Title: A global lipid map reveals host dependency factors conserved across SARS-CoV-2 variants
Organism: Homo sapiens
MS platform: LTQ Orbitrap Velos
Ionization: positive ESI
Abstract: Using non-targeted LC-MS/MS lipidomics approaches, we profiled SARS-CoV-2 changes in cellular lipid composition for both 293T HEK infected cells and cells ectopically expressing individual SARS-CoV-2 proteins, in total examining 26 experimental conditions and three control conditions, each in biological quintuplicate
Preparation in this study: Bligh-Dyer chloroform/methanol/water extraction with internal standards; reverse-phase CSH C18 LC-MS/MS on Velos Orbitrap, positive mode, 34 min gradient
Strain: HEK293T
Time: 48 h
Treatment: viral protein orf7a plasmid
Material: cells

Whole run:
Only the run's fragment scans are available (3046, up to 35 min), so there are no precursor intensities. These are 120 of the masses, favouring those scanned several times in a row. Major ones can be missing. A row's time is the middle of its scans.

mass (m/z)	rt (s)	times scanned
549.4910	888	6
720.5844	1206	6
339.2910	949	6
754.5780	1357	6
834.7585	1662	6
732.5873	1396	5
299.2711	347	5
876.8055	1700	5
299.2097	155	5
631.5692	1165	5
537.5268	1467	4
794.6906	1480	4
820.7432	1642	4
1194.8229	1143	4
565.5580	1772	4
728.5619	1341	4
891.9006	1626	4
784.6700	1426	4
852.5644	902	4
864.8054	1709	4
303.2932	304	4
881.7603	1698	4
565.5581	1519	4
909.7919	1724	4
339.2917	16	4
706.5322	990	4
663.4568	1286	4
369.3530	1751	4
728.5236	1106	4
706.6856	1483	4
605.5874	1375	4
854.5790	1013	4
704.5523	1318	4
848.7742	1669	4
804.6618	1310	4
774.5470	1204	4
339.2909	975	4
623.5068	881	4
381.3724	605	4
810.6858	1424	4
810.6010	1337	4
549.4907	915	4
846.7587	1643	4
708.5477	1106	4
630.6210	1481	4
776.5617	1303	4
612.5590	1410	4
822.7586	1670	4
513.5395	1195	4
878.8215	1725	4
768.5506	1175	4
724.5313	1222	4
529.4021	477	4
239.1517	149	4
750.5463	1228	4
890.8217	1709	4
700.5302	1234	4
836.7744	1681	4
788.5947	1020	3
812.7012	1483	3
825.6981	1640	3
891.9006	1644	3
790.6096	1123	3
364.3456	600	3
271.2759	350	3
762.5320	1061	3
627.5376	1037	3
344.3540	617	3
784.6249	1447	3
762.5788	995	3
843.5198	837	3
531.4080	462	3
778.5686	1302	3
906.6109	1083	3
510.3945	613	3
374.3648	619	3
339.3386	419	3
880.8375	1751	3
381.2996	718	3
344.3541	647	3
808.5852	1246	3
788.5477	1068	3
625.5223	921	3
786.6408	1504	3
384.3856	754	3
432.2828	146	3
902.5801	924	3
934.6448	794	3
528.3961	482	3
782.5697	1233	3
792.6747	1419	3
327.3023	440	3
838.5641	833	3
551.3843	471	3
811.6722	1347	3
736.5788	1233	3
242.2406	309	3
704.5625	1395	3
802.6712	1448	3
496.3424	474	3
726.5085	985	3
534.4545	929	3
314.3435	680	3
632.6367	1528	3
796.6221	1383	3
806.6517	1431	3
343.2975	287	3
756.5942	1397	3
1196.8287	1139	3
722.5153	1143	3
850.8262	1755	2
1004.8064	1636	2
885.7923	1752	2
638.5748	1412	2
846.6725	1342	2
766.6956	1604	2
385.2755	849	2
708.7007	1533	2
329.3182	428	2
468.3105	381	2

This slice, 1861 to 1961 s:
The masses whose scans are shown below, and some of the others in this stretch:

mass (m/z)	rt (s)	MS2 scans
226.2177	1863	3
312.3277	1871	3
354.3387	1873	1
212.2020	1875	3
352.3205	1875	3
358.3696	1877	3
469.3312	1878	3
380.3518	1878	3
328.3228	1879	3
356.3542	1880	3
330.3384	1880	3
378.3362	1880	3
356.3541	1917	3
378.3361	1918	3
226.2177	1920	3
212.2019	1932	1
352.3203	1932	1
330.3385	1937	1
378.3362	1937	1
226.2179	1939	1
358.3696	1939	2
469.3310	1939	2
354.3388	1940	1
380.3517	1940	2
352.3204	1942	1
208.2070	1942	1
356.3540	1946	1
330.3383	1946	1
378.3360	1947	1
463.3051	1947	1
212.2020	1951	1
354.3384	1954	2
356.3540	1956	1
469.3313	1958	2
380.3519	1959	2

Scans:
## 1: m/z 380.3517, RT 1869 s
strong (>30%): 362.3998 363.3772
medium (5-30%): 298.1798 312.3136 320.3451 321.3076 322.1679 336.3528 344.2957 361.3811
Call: Tentative composition C22H47NNaO2+. Another ion of the same compound would help confirm this.

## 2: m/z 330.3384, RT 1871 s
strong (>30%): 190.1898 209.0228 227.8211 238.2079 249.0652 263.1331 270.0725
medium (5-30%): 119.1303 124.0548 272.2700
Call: Tentative composition C20H44NO2+. Some main peaks are unassigned, so the spectrum may be mixed.

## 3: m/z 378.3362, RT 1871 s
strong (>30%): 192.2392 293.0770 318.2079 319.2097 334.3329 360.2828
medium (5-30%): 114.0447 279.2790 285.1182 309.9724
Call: Ion formula C22H45NNaO2+; adduct and structure open. Another ion of the same compound would help confirm this. Some main peaks are unassigned, so the spectrum may be mixed.

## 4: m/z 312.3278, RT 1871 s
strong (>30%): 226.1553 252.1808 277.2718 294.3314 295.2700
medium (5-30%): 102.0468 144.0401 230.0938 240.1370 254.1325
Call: Tentative composition C20H42NO+. This scan alone may not settle the call. Some main peaks are unassigned, so the spectrum may be mixed.

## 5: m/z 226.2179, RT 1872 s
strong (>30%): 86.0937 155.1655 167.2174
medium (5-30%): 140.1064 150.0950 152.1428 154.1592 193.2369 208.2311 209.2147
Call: Tentative composition C14H28NO+. This scan alone may not settle the call. Some main peaks are unassigned, so the spectrum may be mixed.

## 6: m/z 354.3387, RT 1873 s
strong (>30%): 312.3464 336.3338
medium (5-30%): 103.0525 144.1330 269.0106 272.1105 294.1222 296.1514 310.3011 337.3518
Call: Tentative composition C22H44NO2+. This scan alone may not settle the call. Some main peaks are unassigned, so the spectrum may be mixed.

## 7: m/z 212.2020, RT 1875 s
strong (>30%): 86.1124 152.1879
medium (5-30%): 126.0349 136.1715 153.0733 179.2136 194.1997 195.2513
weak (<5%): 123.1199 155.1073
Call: Tentative composition C13H26NO+. This scan alone may not settle the call. Some main peaks are unassigned, so the spectrum may be mixed.

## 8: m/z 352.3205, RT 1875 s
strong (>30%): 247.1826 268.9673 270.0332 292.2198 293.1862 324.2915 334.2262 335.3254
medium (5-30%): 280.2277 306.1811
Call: Tentative composition C20H43NNaO2+. Another ion of the same compound would help confirm this. Some main peaks are unassigned, so the spectrum may be mixed.

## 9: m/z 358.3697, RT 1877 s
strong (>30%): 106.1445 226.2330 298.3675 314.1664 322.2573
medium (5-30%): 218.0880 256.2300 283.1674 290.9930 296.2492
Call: Tentative composition C22H48NO2+. Some main peaks are unassigned, so the spectrum may be mixed.

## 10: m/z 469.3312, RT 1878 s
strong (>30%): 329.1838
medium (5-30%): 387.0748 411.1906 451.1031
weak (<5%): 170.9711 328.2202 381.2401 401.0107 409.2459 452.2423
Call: Tentative composition C28H46NaO4+. This scan alone may not settle the call. Some main peaks are unassigned, so the spectrum may be mixed.

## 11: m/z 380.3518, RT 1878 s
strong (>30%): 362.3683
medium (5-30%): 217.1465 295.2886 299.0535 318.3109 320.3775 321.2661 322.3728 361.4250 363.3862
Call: Tentative composition C22H47NNaO2+. Another ion of the same compound would help confirm this. Some main peaks are unassigned, so the spectrum may be mixed.

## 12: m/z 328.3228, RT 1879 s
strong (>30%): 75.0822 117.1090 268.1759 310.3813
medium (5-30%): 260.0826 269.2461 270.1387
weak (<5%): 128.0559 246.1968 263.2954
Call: Tentative composition C20H42NO2+. Some main peaks are unassigned, so the spectrum may be mixed.

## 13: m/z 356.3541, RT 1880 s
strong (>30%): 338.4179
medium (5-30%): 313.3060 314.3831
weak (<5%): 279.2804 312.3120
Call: Ion formula C22H46NO2+; adduct and structure open. Some main peaks are unassigned, so the spectrum may be mixed.

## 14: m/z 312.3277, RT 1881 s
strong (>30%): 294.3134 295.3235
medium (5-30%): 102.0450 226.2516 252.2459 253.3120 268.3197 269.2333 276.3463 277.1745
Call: Tentative composition C20H42NO+.

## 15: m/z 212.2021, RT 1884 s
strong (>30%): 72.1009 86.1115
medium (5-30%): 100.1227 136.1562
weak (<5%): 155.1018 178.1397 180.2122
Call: Tentative composition C13H26NO+. Some main peaks are unassigned, so the spectrum may be mixed.

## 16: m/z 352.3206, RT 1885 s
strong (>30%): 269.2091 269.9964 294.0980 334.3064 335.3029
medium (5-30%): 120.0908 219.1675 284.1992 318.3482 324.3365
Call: Tentative composition C20H43NNaO2+. Another ion of the same compound would help confirm this. Some main peaks are unassigned, so the spectrum may be mixed.

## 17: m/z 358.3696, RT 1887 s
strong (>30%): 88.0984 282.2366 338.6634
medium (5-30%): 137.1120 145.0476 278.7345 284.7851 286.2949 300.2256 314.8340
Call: Tentative composition C22H48NO2+.

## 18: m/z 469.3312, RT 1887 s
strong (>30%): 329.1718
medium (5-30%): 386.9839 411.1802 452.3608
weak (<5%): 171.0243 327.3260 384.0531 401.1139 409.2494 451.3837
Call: Tentative composition C28H46NaO4+. This scan alone may not settle the call.

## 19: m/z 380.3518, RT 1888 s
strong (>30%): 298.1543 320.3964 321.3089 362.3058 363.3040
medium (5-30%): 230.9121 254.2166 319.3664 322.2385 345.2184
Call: Tentative composition C22H47NNaO2+. Another ion of the same compound would help confirm this. Some main peaks are unassigned, so the spectrum may be mixed.

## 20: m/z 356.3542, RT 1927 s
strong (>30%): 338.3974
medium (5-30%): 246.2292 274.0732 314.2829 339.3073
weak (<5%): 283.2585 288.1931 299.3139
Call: Ion formula C22H46NO2+; adduct and structure open. Some main peaks are unassigned, so the spectrum may be mixed.

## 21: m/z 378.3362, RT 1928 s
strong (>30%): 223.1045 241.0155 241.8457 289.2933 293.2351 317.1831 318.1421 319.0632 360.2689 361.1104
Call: Tentative composition C22H45NNaO2+. Another ion of the same compound would help confirm this. Some main peaks are unassigned, so the spectrum may be mixed.

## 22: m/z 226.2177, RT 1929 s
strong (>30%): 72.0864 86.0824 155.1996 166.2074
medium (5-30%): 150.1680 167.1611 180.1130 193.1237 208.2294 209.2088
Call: Tentative composition C14H28NO+. This scan alone may not settle the call. Some main peaks are unassigned, so the spectrum may be mixed.

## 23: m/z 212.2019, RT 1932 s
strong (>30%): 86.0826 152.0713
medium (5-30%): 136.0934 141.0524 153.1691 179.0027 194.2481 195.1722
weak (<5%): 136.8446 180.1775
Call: Tentative composition C13H26NO+. Some main peaks are unassigned, so the spectrum may be mixed.

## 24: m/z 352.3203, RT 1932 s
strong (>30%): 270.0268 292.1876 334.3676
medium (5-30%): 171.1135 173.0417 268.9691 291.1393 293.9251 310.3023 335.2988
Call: Tentative composition C20H43NNaO2+. Another ion of the same compound would help confirm this. Some main peaks are unassigned, so the spectrum may be mixed.

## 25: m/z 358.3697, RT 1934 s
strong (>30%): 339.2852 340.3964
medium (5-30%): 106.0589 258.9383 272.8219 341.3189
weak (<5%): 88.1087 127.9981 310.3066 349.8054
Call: Tentative composition C22H48NO2+.

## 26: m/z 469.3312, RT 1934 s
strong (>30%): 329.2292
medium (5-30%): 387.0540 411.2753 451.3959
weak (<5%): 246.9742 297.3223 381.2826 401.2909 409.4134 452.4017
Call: Tentative composition C28H46NaO4+. This scan alone may not settle the call.

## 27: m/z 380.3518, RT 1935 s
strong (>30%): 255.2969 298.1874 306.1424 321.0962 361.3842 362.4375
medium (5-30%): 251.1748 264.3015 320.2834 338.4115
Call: Ion formula C22H47NNaO2+; adduct and structure open. Another ion of the same compound would help confirm this.

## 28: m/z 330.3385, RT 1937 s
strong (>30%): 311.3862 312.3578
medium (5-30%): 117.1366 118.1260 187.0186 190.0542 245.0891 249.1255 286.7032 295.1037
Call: Tentative composition C20H44NO2+. Some main peaks are unassigned, so the spectrum may be mixed.

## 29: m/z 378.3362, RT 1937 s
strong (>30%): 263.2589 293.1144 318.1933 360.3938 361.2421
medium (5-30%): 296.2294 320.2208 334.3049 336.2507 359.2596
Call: Tentative composition C22H45NNaO2+. Another ion of the same compound would help confirm this. Some main peaks are unassigned, so the spectrum may be mixed.

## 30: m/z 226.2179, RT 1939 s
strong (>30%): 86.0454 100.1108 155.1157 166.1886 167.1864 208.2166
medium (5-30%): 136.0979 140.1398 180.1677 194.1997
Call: Tentative composition C14H28NO+. This scan alone may not settle the call. Some main peaks are unassigned, so the spectrum may be mixed.

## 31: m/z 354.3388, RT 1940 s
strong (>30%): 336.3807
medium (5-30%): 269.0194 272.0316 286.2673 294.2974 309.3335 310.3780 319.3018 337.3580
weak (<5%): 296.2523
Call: Ion formula C22H44NO2+; adduct and structure open. This scan alone may not settle the call. Some main peaks are unassigned, so the spectrum may be mixed.

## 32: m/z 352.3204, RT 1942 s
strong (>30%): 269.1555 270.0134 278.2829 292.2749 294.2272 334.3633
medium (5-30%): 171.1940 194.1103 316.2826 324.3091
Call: Tentative composition C20H43NNaO2+. Another ion of the same compound would help confirm this. Some main peaks are unassigned, so the spectrum may be mixed.

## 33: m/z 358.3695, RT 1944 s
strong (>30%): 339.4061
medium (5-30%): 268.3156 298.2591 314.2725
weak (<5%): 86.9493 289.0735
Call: Tentative composition C22H48NO2+.

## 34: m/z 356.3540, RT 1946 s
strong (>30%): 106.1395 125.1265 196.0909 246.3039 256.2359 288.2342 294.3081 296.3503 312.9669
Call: Tentative composition C22H46NO2+.

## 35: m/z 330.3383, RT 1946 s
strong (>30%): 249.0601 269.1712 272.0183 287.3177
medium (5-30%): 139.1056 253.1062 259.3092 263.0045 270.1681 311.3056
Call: Tentative composition C20H44NO2+. Some main peaks are unassigned, so the spectrum may be mixed.

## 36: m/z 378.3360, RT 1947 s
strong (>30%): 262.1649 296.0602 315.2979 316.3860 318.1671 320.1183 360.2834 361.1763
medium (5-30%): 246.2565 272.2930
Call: Tentative composition C22H45NNaO2+. Another ion of the same compound would help confirm this. Some main peaks are unassigned, so the spectrum may be mixed.

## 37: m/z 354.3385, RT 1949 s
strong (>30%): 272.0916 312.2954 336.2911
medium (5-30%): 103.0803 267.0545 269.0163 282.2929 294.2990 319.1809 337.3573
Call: Tentative composition C22H44NO2+. Some main peaks are unassigned, so the spectrum may be mixed.

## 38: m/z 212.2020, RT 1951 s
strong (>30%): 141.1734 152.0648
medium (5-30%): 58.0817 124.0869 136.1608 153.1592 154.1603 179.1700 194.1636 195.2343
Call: Tentative composition C13H26NO+. Some main peaks are unassigned, so the spectrum may be mixed.

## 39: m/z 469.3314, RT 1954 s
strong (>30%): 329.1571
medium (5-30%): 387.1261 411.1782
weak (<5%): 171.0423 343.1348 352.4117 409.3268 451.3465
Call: Tentative composition C28H46NaO4+. This scan alone may not settle the call. Some main peaks are unassigned, so the spectrum may be mixed.

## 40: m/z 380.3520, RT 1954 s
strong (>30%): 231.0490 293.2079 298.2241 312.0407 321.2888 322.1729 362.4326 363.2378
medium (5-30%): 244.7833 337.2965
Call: Tentative composition C22H47NNaO2+. Another ion of the same compound would help confirm this. Some main peaks are unassigned, so the spectrum may be mixed.

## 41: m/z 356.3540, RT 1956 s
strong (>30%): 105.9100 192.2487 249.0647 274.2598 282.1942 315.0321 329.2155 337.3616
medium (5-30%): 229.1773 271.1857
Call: Tentative composition C22H46NO2+. Some main peaks are unassigned, so the spectrum may be mixed.

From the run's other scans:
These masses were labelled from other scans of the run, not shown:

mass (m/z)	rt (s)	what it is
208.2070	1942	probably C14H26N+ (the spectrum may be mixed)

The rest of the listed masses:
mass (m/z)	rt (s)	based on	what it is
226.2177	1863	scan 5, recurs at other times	tentatively C14H28NO+ (the spectrum may be mixed) (perhaps background, or a peak's tail)
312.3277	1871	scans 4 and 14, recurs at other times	tentatively C20H42NO+ (the spectrum may be mixed) (perhaps background, or a peak's tail)
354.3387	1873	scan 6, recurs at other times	tentatively C22H44NO2+ (the spectrum may be mixed) (perhaps background, or a peak's tail)
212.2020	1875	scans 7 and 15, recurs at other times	tentatively C13H26NO+ (the spectrum may be mixed) (perhaps background, or a peak's tail)
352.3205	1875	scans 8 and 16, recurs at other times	tentatively C20H43NNaO2+ (the spectrum may be mixed) (perhaps background, or a peak's tail)
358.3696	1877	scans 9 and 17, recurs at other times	tentatively C22H48NO2+ (the spectrum may be mixed) (perhaps background, or a peak's tail)
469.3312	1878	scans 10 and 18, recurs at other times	tentatively C28H46NaO4+ (the spectrum may be mixed) (perhaps background, or a peak's tail)
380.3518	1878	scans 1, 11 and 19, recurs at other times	tentatively C22H47NNaO2+ (perhaps background, or a peak's tail)
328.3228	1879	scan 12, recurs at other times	tentatively C20H42NO2+ (the spectrum may be mixed) (perhaps background, or a peak's tail)
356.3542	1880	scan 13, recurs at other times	probably C22H46NO2+ (the spectrum may be mixed) (perhaps background, or a peak's tail)
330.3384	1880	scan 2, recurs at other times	tentatively C20H44NO2+ (the spectrum may be mixed) (perhaps background, or a peak's tail)
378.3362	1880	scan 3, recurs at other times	probably C22H45NNaO2+ (the spectrum may be mixed) (perhaps background, or a peak's tail)
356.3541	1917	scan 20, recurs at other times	probably C22H46NO2+ (the spectrum may be mixed) (perhaps background, or a peak's tail)
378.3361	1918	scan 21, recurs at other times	tentatively C22H45NNaO2+ (the spectrum may be mixed) (perhaps background, or a peak's tail)
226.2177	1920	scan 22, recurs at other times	tentatively C14H28NO+ (the spectrum may be mixed) (perhaps background, or a peak's tail)
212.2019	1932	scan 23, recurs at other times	tentatively C13H26NO+ (the spectrum may be mixed) (perhaps background, or a peak's tail)
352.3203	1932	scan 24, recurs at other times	tentatively C20H43NNaO2+ (the spectrum may be mixed) (perhaps background, or a peak's tail)
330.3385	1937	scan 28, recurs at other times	tentatively C20H44NO2+ (the spectrum may be mixed) (perhaps background, or a peak's tail)
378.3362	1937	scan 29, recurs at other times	tentatively C22H45NNaO2+ (the spectrum may be mixed) (perhaps background, or a peak's tail)
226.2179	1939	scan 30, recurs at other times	tentatively C14H28NO+ (the spectrum may be mixed) (perhaps background, or a peak's tail)
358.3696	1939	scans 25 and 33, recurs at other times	tentatively C22H48NO2+ (perhaps background, or a peak's tail)
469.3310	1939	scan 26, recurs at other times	tentatively C28H46NaO4+ (perhaps background, or a peak's tail)
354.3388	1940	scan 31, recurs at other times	probably C22H44NO2+ (the spectrum may be mixed) (perhaps background, or a peak's tail)
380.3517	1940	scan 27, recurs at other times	probably C22H47NNaO2+ (perhaps background, or a peak's tail)
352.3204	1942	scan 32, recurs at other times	tentatively C20H43NNaO2+ (the spectrum may be mixed) (perhaps background, or a peak's tail)
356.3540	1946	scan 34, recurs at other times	tentatively C22H46NO2+ (perhaps background, or a peak's tail)
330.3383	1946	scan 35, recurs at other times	tentatively C20H44NO2+ (the spectrum may be mixed) (perhaps background, or a peak's tail)
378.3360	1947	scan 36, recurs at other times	tentatively C22H45NNaO2+ (the spectrum may be mixed) (perhaps background, or a peak's tail)
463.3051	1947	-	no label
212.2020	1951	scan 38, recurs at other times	tentatively C13H26NO+ (the spectrum may be mixed) (perhaps background, or a peak's tail)
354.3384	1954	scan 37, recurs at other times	tentatively C22H44NO2+ (the spectrum may be mixed) (perhaps background, or a peak's tail)
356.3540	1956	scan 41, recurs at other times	tentatively C22H46NO2+ (the spectrum may be mixed) (perhaps background, or a peak's tail)
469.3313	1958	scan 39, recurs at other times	tentatively C28H46NaO4+ (the spectrum may be mixed) (perhaps background, or a peak's tail)
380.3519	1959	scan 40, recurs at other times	tentatively C22H47NNaO2+ (the spectrum may be mixed) (perhaps background, or a peak's tail)